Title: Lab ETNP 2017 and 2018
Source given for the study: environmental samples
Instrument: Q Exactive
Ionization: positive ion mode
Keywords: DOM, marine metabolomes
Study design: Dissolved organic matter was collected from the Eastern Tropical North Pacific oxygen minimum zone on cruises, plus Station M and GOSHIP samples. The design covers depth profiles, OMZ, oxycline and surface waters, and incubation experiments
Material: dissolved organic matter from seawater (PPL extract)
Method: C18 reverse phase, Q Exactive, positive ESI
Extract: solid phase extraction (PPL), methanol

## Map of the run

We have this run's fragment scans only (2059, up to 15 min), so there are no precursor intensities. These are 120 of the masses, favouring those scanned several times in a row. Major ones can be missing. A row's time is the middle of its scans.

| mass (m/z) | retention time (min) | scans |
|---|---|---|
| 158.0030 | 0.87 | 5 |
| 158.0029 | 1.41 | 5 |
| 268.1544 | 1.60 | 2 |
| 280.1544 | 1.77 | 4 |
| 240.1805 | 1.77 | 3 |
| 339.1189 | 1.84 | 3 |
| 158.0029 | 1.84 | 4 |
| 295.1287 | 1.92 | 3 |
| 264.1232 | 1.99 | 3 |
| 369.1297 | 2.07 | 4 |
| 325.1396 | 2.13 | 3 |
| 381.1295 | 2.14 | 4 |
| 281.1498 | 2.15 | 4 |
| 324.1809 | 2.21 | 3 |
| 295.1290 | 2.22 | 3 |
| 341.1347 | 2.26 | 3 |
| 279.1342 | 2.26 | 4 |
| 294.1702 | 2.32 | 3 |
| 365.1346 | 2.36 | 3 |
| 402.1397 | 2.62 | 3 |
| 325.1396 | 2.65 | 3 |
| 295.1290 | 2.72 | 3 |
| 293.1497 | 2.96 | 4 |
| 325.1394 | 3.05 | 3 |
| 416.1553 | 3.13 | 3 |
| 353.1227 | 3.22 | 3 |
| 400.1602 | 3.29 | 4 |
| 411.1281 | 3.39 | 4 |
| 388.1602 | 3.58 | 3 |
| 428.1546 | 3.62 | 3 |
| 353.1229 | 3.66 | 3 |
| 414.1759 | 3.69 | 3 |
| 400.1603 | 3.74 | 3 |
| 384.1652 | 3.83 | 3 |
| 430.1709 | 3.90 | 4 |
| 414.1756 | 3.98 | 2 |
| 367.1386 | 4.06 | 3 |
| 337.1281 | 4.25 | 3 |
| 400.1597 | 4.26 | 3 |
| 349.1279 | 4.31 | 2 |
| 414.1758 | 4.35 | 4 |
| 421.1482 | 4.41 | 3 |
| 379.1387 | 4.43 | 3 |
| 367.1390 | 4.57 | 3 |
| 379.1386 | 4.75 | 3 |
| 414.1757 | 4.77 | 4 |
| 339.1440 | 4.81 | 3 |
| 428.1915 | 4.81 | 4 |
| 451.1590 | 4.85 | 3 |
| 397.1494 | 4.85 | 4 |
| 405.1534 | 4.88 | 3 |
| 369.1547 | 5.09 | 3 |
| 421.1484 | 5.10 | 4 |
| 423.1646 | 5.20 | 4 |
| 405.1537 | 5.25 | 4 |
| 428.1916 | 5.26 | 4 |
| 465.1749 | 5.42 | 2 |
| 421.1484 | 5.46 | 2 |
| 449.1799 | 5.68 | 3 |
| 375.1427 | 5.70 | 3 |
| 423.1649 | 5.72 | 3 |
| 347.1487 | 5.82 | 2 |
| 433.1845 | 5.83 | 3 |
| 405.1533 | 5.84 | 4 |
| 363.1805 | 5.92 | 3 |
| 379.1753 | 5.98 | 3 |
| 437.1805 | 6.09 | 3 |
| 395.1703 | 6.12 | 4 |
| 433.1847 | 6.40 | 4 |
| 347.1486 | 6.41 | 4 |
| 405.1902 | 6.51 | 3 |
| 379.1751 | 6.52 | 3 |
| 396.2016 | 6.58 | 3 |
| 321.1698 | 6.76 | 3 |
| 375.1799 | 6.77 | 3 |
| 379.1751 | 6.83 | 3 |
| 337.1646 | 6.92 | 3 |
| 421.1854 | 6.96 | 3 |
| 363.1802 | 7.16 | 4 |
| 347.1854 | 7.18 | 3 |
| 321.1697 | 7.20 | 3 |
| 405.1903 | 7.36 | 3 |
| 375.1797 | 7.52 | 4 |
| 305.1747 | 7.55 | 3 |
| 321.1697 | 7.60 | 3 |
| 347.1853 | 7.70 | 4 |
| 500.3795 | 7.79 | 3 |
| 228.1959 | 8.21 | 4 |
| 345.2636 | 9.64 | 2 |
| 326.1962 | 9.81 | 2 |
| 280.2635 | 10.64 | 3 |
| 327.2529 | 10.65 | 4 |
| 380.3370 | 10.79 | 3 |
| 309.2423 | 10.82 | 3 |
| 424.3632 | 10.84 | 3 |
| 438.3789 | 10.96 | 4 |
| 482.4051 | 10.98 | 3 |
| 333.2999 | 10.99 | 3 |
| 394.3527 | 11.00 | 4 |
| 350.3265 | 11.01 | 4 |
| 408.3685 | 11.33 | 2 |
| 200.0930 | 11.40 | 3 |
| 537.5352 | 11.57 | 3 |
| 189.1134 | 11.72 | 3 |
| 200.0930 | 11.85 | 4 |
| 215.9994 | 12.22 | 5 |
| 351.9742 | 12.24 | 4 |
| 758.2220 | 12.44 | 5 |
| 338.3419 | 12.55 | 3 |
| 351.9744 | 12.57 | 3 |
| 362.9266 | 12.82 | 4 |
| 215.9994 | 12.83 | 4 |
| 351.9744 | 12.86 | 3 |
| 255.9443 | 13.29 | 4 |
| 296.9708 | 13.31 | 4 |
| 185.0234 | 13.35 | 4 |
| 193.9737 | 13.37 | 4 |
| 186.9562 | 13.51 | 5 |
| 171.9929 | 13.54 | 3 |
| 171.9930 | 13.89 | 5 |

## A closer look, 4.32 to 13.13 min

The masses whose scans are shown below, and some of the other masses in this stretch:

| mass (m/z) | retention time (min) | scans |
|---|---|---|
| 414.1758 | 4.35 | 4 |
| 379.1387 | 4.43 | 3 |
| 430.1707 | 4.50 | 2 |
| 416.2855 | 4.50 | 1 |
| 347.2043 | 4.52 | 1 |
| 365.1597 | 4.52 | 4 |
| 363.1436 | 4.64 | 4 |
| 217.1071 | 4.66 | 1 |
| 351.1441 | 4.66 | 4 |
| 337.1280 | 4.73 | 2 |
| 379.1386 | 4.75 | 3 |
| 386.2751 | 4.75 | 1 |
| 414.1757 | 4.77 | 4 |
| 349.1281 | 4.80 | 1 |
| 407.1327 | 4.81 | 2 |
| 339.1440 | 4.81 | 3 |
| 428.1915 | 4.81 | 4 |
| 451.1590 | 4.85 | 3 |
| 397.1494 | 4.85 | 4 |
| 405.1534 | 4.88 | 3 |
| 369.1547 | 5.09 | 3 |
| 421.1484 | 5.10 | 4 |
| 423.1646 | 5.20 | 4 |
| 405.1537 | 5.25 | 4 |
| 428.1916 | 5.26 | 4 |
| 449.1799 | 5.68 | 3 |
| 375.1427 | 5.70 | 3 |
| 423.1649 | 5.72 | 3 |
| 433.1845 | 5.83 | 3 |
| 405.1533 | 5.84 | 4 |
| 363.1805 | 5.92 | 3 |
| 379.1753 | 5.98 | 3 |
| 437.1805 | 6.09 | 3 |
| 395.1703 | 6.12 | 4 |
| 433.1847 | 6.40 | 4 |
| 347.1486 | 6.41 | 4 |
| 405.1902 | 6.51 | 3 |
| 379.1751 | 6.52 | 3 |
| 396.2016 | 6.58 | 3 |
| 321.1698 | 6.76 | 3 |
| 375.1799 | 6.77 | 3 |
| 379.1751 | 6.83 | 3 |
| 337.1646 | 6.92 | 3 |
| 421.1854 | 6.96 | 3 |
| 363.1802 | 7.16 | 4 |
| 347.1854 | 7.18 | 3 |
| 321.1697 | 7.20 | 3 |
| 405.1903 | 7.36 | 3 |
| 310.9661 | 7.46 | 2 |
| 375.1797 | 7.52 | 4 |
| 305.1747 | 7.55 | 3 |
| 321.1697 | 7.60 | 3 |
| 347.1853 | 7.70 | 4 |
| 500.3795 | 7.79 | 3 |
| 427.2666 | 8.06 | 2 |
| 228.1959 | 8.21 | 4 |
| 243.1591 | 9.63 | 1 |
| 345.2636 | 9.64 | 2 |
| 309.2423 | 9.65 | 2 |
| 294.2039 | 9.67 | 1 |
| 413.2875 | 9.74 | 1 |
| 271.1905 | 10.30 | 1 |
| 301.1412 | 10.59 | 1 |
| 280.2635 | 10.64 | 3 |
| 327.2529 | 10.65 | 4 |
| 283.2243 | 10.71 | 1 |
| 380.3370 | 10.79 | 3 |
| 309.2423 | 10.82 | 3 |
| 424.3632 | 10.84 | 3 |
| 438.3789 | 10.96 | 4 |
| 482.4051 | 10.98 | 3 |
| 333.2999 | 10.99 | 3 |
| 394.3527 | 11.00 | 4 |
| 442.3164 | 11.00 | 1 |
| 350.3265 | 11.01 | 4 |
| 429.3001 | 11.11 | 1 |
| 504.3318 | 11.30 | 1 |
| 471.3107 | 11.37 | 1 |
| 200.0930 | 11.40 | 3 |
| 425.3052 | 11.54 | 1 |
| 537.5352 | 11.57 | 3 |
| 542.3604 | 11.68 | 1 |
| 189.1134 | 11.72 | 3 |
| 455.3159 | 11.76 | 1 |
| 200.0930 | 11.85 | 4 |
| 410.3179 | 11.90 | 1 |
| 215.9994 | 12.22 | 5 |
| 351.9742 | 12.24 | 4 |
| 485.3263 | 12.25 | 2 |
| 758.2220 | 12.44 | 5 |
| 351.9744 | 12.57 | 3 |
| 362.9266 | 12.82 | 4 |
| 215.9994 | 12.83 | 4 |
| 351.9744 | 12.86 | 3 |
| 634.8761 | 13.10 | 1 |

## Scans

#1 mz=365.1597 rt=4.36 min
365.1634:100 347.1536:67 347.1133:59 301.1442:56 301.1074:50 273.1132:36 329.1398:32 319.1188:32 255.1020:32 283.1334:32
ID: C19H25O7+; most likely C19H24O7 as [M+H]+. No structure assigned. Estimated probability 0.88.
Assigned peaks:
- 255.1020 = C16H15O3+
- 273.1132 = C16H17O4+ loss of C3H8O3
- 283.1334 = C18H19O3+
- 301.1074 = C17H17O5+
- 301.1442 = C18H21O4+ loss of CH2O2 + H2O
- 365.1634 = C19H25O7+ precursor

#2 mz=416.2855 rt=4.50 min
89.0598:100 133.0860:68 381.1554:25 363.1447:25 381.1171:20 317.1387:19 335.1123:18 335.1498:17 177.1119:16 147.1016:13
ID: Best ion formula, uncertain: C18H42NO9+. Estimated probability 0.58.
Assigned peaks:
- 89.0598 = C4H9O2+
- 133.0860 = C6H13O3+
- 147.1016 = C7H15O3+
- 177.1119 = C8H17O4+

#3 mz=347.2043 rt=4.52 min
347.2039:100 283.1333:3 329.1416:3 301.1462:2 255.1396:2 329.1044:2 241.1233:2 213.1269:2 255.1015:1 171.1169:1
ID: Reads as calcium adduct ion (CaC15H35N2O2S+). Estimated probability 0.54.

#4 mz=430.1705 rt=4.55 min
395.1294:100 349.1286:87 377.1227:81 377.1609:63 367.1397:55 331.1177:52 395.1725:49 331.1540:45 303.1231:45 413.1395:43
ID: C19H28NO10+; most likely C19H24O10 as [M+NH4]+. No structure assigned. Estimated probability 0.97.
Assigned peaks:
- 303.1231 = C17H19O5+
- 331.1177 = C18H19O6+
- 349.1286 = C18H21O7+
- 367.1397 = C18H23O8+ loss of CH5NO2
- 377.1227 = C19H21O8+ loss of 2 H2O + NH3

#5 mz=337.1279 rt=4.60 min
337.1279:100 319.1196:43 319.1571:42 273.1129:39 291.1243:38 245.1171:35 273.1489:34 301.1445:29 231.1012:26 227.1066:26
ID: Composition C17H21O7+; not identified further. Estimated probability 0.98.
Assigned peaks:
- 227.1066 = C15H15O2+
- 231.1012 = C14H15O3+
- 245.1171 = C15H17O3+ loss of C2H4O4
- 273.1129 = C16H17O4+ loss of CH2O2 + H2O
- 337.1279 = C17H21O7+ precursor

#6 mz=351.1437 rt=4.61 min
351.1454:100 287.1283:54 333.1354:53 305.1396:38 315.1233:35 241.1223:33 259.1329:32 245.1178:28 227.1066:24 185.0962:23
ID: C18H23O7+; most likely C18H22O7 as [M+H]+. No structure assigned. Estimated probability 0.89.
Assigned peaks:
- 185.0962 = C13H13O+
- 227.1066 = C15H15O2+
- 241.1223 = C16H17O2+
- 245.1178 = C15H17O3+
- 259.1329 = C16H19O3+ loss of C2H4O4
- 287.1283 = C17H19O4+ loss of CH2O2 + H2O
- 315.1233 = C18H19O5+ loss of 2 H2O
- 351.1454 = C18H23O7+ precursor

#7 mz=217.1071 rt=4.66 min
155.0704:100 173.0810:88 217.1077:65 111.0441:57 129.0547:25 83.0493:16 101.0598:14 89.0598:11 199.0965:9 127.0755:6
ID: Tentatively Lactone G (AA-DEG), O=C1CCCCC(=O)OCCOCCO1 (C10H16O5, [M+H]+). Estimated probability 0.63.
Assigned peaks:
- 83.0493 = C5H7O+
- 89.0598 = C4H9O2+
- 101.0598 = C5H9O2+
- 111.0441 = C6H7O2+
- 127.0755 = C7H11O2+ loss of C3H6O3
- 129.0547 = C6H9O3+ loss of C4H8O2
- 155.0704 = C8H11O3+ loss of C2H6O2
- 173.0810 = C8H13O4+ loss of C2H4O
- 199.0965 = C10H15O4+ loss of H2O
- 217.1077 = C10H17O5+ precursor
Structure candidates for C10H16O5 [M+H]+, most likely first:
- Lactone G (AA-DEG), O=C1CCCCC(=O)OCCOCCO1 0.63
- other 0.37

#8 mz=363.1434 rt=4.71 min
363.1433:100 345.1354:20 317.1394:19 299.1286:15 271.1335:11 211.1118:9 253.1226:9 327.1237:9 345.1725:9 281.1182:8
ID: C19H23O7+; most likely C19H22O7 as [M+H]+. No structure assigned. Estimated probability 0.88.
Assigned peaks:
- 211.1118 = C15H15O+
- 253.1226 = C17H17O2+
- 271.1335 = C17H19O3+ loss of C2H4O4
- 281.1182 = C18H17O3+
- 299.1286 = C18H19O4+ loss of CH2O2 + H2O
- 317.1394 = C18H21O5+ loss of CH2O2
- 327.1237 = C19H19O5+ loss of 2 H2O
- 363.1433 = C19H23O7+ precursor

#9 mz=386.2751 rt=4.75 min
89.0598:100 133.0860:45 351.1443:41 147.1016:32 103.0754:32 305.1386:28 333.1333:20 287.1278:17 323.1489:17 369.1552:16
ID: C17H40NO8+; most likely C17H36O8 as [M+NH4]+. No structure assigned. Estimated probability 0.97. Likely class: Organooxygen compounds.
Assigned peaks:
- 89.0598 = C4H9O2+
- 103.0754 = C5H11O2+
- 133.0860 = C6H13O3+
- 147.1016 = C7H15O3+

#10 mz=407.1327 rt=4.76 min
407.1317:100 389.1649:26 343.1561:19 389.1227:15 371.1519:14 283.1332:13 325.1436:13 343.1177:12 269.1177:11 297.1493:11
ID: Reads as calcium adduct ion (CaC18H27N2O4S+). Estimated probability 0.73.

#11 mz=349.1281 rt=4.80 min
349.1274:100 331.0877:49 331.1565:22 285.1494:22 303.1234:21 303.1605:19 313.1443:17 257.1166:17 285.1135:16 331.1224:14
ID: Best ion formula, uncertain: C18H21O7+. Estimated probability 0.79.
Assigned peaks:
- 257.1166 = C16H17O3+ loss of C2H4O4
- 303.1234 = C17H19O5+ loss of CH2O2
- 349.1274 = C18H21O7+ precursor

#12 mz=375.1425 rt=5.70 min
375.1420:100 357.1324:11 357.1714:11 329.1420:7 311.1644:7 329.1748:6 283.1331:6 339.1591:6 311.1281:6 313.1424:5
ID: Composition C20H23O7+; not identified further. Possibly formed in the source. Estimated probability 0.93.
Assigned peaks:
- 283.1331 = C18H19O3+ loss of C2H4O4
- 311.1281 = C19H19O4+ loss of CH2O2 + H2O
- 357.1324 = C20H21O6+ loss of H2O
- 375.1420 = C20H23O7+ precursor

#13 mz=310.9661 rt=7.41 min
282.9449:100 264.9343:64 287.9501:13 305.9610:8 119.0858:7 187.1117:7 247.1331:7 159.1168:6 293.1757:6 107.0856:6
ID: Reads as inorganic or metal-containing ion. Estimated probability 0.80.

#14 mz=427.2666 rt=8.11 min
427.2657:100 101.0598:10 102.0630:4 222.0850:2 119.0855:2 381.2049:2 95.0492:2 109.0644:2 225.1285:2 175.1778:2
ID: C21H40NaO7+; most likely C21H40O7 as [M+Na]+. No structure assigned. Estimated probability 0.92. Likely class: Fatty Acyls. Another ion of the same compound would help confirm this.
Assigned peaks:
- 95.0492 = C6H7O+
- 101.0598 = C5H9O2+
- 109.0644 = C7H9O+
- 119.0855 = C9H11+
- 225.1285 = C16H17O+
- 427.2657 = C21H40NaO7+ precursor

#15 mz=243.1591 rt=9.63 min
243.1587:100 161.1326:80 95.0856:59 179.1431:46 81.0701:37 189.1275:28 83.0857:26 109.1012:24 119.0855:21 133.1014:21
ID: Composition C13H23O4+; not identified further. Estimated probability 1.00. Likely class: Fatty Acyls.
Assigned peaks:
- 81.0701 = C6H9+
- 83.0857 = C6H11+
- 95.0856 = C7H11+
- 109.1012 = C8H13+
- 119.0855 = C9H11+
- 133.1014 = C10H13+
- 161.1326 = C12H17+
- 179.1431 = C12H19O+ loss of CH2O2 + H2O
- 189.1275 = C13H17O+ loss of 3 H2O
- 243.1587 = C13H23O4+ precursor

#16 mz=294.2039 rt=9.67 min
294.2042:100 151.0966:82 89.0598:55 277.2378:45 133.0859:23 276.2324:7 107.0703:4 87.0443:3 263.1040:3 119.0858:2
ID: Best ion formula, uncertain: C15H29NNaO3+. Estimated probability 0.63.
Assigned peaks:
- 87.0443 = C4H7O2+
- 107.0703 = C4H11O3+
- 294.2042 = C15H29NNaO3+ precursor

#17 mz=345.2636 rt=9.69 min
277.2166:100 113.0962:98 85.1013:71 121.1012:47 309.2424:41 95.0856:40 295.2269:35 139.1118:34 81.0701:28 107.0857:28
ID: Tentatively the lipid FA 18:1;O3 methyl ester (C19H36O5, [M+H]+). Estimated probability 0.54.
Assigned peaks:
- 81.0701 = C6H9+
- 85.1013 = C6H13+
- 95.0856 = C7H11+
- 107.0857 = C8H11+
- 113.0962 = C7H13O+
- 121.1012 = C9H13+
- 139.1118 = C9H15O+
- 277.2166 = C18H29O2+
- 295.2269 = C18H31O3+
- 309.2424 = C19H33O3+ loss of 2 H2O

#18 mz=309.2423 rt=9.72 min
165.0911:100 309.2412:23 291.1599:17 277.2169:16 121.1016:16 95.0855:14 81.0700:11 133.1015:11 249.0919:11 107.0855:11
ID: Comes out with scan 17, and the two masses fit one molecule, C19H36O5, as [M+H]+ there and [M+H-2H2O]+ here. That would make the ion C19H33O3+.
Assigned peaks:
- 81.0700 = C6H9+
- 95.0855 = C7H11+
- 107.0855 = C8H11+
- 121.1016 = C9H13+
- 133.1015 = C10H13+
- 165.0911 = C10H13O2+
- 277.2169 = C18H29O2+ loss of CH4O
- 309.2412 = C19H33O3+ precursor

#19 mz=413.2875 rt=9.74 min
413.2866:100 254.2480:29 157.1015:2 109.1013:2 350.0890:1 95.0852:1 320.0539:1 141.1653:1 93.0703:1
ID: Small ions: 157.1015 C12H13+, 109.1013 C8H13+.

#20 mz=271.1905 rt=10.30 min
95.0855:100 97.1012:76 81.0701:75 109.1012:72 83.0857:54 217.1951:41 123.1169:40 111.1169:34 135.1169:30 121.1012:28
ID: Composition C15H27O4+; not identified further. Estimated probability 1.00.
Assigned peaks:
- 81.0701 = C6H9+
- 83.0857 = C6H11+
- 95.0855 = C7H11+
- 97.1012 = C7H13+
- 109.1012 = C8H13+
- 111.1169 = C8H15+
- 121.1012 = C9H13+
- 123.1169 = C9H15+
- 135.1169 = C10H15+

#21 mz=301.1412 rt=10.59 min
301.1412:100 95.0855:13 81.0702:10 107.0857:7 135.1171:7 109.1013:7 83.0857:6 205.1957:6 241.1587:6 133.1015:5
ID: C16H22NaO4+; most likely C16H22O4 as [M+Na]+. No structure assigned. Estimated probability 0.96.
Assigned peaks:
- 81.0702 = C6H9+
- 83.0857 = C6H11+
- 95.0855 = C7H11+
- 107.0857 = C8H11+
- 109.1013 = C8H13+
- 133.1015 = C10H13+
- 135.1171 = C10H15+
- 301.1412 = C16H22NaO4+ precursor

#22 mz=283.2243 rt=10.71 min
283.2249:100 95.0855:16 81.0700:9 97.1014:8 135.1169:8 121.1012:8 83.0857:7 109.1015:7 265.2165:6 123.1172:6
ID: C15H32NaO3+; most likely C15H32O3 as [M+Na]+. No structure assigned. Another ion of the same compound would help confirm this. Estimated probability 0.90.
Assigned peaks:
- 81.0700 = C6H9+
- 83.0857 = C6H11+
- 95.0855 = C7H11+
- 97.1014 = C7H13+
- 109.1015 = C8H13+
- 121.1012 = C9H13+
- 123.1172 = C9H15+
- 135.1169 = C10H15+
- 283.2249 = C15H32NaO3+ precursor

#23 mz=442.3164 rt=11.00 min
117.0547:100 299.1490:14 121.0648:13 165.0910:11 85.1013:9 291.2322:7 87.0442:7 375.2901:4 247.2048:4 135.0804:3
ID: C24H44NO6+; most likely C24H40O6 as [M+NH4]+. No structure assigned. Estimated probability 0.98. Likely class: Phenol ethers.
Assigned peaks:
- 85.1013 = C6H13+
- 87.0442 = C4H7O2+
- 117.0547 = C5H9O3+
- 121.0648 = C8H9O+
- 165.0910 = C10H13O2+
- 291.2322 = C19H31O2+
- 299.1490 = C15H23O6+
Structure candidates for C24H40O6 [M+NH4]+, most likely first:
- CCCCCCCCCc1ccc(OCCOCCOCCOCC(=O)OC)cc1 0.43
- CCCCCCC(C)(C)c1ccc(OCCOCCOCCOCC(=O)OC)cc1 (in silico) 0.04
- other 0.53

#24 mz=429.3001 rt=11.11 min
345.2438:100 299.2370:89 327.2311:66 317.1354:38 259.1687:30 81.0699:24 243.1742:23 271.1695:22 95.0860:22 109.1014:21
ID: Best ion formula, uncertain: C27H41O4+. Estimated probability 0.81.
Assigned peaks:
- 81.0699 = C6H9+
- 95.0860 = C7H11+
- 109.1014 = C8H13+
- 243.1742 = C17H23O+
- 259.1687 = C17H23O2+
- 271.1695 = C18H23O2+
- 299.2370 = C21H31O+
- 327.2311 = C22H31O2+

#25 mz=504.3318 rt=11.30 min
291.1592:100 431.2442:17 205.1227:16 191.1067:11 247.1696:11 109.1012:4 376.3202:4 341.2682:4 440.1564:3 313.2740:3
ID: Best ion formula, uncertain: C29H46NO6+. Estimated probability 0.63.
Assigned peaks:
- 191.1067 = C12H15O2+
- 205.1227 = C13H17O2+
- 247.1696 = C16H23O2+
- 291.1592 = C17H23O4+
- 431.2442 = C25H35O6+ loss of C4H11N

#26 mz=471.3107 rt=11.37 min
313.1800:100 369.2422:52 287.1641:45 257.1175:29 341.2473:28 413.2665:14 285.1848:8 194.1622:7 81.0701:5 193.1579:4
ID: Best ion formula, uncertain: C29H43O5+. Estimated probability 0.60.
Assigned peaks:
- 81.0701 = C6H9+
- 193.1579 = C13H21O+
- 257.1175 = C16H17O3+
- 285.1848 = C19H25O2+
- 287.1641 = C18H23O3+
- 313.1800 = C20H25O3+
- 341.2473 = C23H33O2+
- 369.2422 = C24H33O3+

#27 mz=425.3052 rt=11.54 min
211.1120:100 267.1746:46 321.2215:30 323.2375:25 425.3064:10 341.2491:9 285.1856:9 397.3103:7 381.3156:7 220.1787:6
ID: Best ion formula, uncertain: C28H41O3+. Estimated probability 0.83.
Assigned peaks:
- 211.1120 = C15H15O+
- 267.1746 = C19H23O+
- 285.1856 = C19H25O2+
- 321.2215 = C23H29O+
- 323.2375 = C23H31O+
- 381.3156 = C27H41O+ loss of CO2
- 397.3103 = C27H41O2+ loss of CO
- 425.3064 = C28H41O3+ precursor

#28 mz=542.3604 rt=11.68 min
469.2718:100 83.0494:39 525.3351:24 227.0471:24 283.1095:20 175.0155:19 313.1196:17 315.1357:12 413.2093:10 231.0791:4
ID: Best ion formula, uncertain: C29H53NO6P+. Estimated probability 0.81.
Assigned peaks:
- 83.0494 = C5H7O+
- 175.0155 = C6H8O4P+
- 227.0471 = C10H12O4P+
- 231.0791 = C10H16O4P+
- 283.1095 = C14H20O4P+
- 313.1196 = C15H22O5P+
- 315.1357 = C15H24O5P+
- 413.2093 = C21H34O6P+
- 469.2718 = C25H42O6P+ loss of C4H11N
- 525.3351 = C29H50O6P+ loss of NH3

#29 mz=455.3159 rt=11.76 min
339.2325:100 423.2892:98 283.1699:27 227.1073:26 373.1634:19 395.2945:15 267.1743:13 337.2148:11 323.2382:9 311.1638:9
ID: Composition C29H43O4+; not identified further. Estimated probability 0.95.
Assigned peaks:
- 227.1073 = C15H15O2+
- 267.1743 = C19H23O+
- 283.1699 = C19H23O2+
- 311.1638 = C20H23O3+
- 339.2325 = C23H31O2+
- 395.2945 = C27H39O2+ loss of C2H4O2
- 423.2892 = C28H39O3+ loss of CH4O

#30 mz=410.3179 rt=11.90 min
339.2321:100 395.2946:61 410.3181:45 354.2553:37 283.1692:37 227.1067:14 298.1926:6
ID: Formula C23H40FN3O2 ([M+H]+), rings plus double bonds: 5. No structure assigned.
Assigned peaks:
- 227.1067 = C10H14FN3O2+•
- 283.1692 = C14H22FN3O2+•
- 298.1926 = C15H25FN3O2+
- 339.2321 = C18H30FN3O2+•
- 354.2553 = C19H33FN3O2+ loss of C4H8
- 395.2946 = C22H38FN3O2+•
- 410.3181 = C23H41FN3O2+ precursor

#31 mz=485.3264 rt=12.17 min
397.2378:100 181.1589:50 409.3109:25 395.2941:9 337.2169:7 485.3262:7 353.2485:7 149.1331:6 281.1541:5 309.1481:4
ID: Composition C30H45O5+; not identified further. Estimated probability 0.96.
Assigned peaks:
- 149.1331 = C11H17+
- 181.1589 = C12H21O+
- 281.1541 = C19H21O2+
- 337.2169 = C23H29O2+
- 353.2485 = C24H33O2+
- 395.2941 = C27H39O2+ loss of C3H6O3
- 397.2378 = C25H33O4+ loss of C5H12O
- 409.3109 = C28H41O2+ loss of C2H4O3
- 485.3262 = C30H45O5+ precursor

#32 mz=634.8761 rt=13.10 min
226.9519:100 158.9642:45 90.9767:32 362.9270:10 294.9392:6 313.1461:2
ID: Reads as salt cluster ion. Estimated probability 0.80.

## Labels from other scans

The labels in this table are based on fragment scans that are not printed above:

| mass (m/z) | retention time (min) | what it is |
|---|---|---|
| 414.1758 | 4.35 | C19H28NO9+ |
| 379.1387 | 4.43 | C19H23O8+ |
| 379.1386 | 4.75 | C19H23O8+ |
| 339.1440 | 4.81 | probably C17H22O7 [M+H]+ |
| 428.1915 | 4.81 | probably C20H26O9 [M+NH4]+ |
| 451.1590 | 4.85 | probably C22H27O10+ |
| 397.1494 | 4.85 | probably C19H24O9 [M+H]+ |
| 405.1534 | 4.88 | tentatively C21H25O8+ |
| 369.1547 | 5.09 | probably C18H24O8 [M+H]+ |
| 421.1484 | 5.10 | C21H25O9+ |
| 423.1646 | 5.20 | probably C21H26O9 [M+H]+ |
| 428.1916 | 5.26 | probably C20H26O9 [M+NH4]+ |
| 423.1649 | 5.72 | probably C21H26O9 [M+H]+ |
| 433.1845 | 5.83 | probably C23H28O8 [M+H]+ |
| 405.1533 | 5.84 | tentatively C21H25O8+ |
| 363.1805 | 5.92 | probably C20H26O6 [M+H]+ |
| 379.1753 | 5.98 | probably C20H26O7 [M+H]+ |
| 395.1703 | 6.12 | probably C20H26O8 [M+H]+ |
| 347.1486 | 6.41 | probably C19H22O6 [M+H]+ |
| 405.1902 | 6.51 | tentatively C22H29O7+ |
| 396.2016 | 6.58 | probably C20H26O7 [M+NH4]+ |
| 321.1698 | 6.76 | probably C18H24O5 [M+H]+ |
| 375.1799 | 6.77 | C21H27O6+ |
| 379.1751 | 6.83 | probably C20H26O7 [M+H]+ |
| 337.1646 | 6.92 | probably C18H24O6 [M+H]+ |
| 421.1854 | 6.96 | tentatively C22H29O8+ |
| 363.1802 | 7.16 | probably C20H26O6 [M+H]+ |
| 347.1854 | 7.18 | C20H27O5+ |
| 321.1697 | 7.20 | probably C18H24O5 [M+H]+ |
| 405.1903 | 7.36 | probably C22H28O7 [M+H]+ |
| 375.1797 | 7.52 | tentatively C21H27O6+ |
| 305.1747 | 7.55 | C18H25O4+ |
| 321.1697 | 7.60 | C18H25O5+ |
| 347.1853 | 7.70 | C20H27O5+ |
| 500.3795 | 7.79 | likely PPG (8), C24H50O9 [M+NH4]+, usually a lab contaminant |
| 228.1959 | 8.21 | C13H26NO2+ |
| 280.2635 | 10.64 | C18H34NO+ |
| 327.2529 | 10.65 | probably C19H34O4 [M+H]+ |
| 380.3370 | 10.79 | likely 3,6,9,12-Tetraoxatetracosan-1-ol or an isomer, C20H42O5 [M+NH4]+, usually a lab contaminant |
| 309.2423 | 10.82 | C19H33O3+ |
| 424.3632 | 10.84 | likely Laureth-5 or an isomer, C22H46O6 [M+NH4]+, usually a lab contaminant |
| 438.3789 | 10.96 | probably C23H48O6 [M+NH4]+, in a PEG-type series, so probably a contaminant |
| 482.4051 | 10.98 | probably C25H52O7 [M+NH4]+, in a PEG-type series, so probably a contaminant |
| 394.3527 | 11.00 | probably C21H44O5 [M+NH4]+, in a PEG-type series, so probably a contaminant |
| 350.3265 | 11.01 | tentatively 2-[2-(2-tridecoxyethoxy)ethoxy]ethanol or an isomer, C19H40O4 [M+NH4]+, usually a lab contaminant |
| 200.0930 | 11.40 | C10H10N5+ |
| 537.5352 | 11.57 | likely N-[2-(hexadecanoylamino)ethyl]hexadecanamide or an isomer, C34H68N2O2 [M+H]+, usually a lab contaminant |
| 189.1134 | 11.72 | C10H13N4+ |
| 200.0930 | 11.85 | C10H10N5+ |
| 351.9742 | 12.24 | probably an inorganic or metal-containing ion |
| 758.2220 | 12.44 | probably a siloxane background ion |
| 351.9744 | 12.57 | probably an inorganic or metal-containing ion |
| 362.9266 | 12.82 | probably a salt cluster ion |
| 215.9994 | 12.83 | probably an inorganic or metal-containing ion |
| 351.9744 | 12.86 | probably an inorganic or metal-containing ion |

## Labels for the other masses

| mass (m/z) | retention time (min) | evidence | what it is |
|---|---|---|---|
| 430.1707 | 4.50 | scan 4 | probably C19H24O10 [M+NH4]+ |
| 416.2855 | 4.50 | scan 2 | tentatively C18H42NO9+ |
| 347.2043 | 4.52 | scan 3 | probably a calcium adduct ion |
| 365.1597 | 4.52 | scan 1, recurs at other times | probably C19H24O7 [M+H]+ (perhaps background, or a peak's tail) |
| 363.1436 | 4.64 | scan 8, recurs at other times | probably C19H22O7 [M+H]+ (perhaps background, or a peak's tail) |
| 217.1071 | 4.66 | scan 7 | tentatively Lactone G (AA-DEG), C10H16O5 [M+H]+, usually a lab contaminant |
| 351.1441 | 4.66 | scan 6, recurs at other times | probably C18H22O7 [M+H]+ (perhaps background, or a peak's tail) |
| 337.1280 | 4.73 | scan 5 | C17H21O7+ |
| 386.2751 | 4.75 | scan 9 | probably C17H36O8 [M+NH4]+ |
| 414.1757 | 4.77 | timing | probably [M+NH4]+ of the molecule that gives 397.1494 (C19H24O9) |
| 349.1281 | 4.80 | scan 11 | tentatively C18H21O7+ |
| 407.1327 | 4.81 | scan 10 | probably a calcium adduct ion |
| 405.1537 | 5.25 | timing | probably [M+H-H2O]+ of the molecule that gives 423.1646 (C21H26O9) |
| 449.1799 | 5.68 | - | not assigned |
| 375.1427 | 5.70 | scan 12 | probably C20H23O7+ |
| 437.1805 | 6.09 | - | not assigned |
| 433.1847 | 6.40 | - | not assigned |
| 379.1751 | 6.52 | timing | probably [M+H]+ of the molecule that gives 396.2016 (C20H26O7) |
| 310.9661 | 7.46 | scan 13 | probably an inorganic or metal-containing ion |
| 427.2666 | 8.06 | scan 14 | probably C21H40O7 [M+Na]+ |
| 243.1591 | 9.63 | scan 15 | C13H23O4+ |
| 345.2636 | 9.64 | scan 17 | tentatively FA 18:1;O3 methyl ester, C19H36O5 [M+H]+ |
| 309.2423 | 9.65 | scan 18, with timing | probably [M+H-2H2O]+ of the molecule that gives 345.2636 (tentatively FA 18:1;O3 methyl ester) |
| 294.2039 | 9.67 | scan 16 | tentatively C15H29NNaO3+ |
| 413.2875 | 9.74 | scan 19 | not assigned |
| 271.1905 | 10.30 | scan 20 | C15H27O4+ |
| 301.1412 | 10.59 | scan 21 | probably C16H22O4 [M+Na]+ |
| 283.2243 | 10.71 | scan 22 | probably C15H32O3 [M+Na]+ |
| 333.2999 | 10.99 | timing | probably [M+H]+ of the molecule that gives 350.3265 (tentatively 2-[2-(2-tridecoxyethoxy)ethoxy]ethanol or an isomer), usually a lab contaminant |
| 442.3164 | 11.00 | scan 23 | probably C24H40O6 [M+NH4]+ |
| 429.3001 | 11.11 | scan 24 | tentatively C27H41O4+ |
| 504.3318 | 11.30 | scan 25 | tentatively C29H46NO6+ |
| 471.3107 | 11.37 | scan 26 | tentatively C29H43O5+ |
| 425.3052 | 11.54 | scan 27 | tentatively C28H41O3+ |
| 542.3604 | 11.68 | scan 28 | tentatively C29H53NO6P+ |
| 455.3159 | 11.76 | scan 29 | C29H43O4+ |
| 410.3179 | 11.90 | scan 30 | probably C23H40FN3O2 [M+H]+ |
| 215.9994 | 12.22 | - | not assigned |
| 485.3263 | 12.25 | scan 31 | C30H45O5+ |
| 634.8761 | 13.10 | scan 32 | probably a salt cluster ion |

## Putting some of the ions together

- At 4.85 min, 2 masses probably come from one molecule, C19H24O9: 397.1494 [M+H]+ and 414.1757 [M+NH4]+.
- At 5.20 min, 2 masses probably come from one molecule, C21H26O9: 423.1646 [M+H]+ and 405.1537 [M+H-H2O]+.
- At 6.58 min, 2 masses probably come from one molecule, C20H26O7: 396.2016 [M+NH4]+ and 379.1751 [M+H]+.
- At 9.64 min, 2 masses probably come from one molecule, tentatively FA 18:1;O3 methyl ester (C19H36O5): 345.2636 [M+H]+ and 309.2423 [M+H-2H2O]+.
- At 11.01 min, 2 masses probably come from one molecule, tentatively 2-[2-(2-tridecoxyethoxy)ethoxy]ethanol or an isomer (C19H40O4), usually a lab contaminant: 350.3265 [M+NH4]+ and 333.2999 [M+H]+.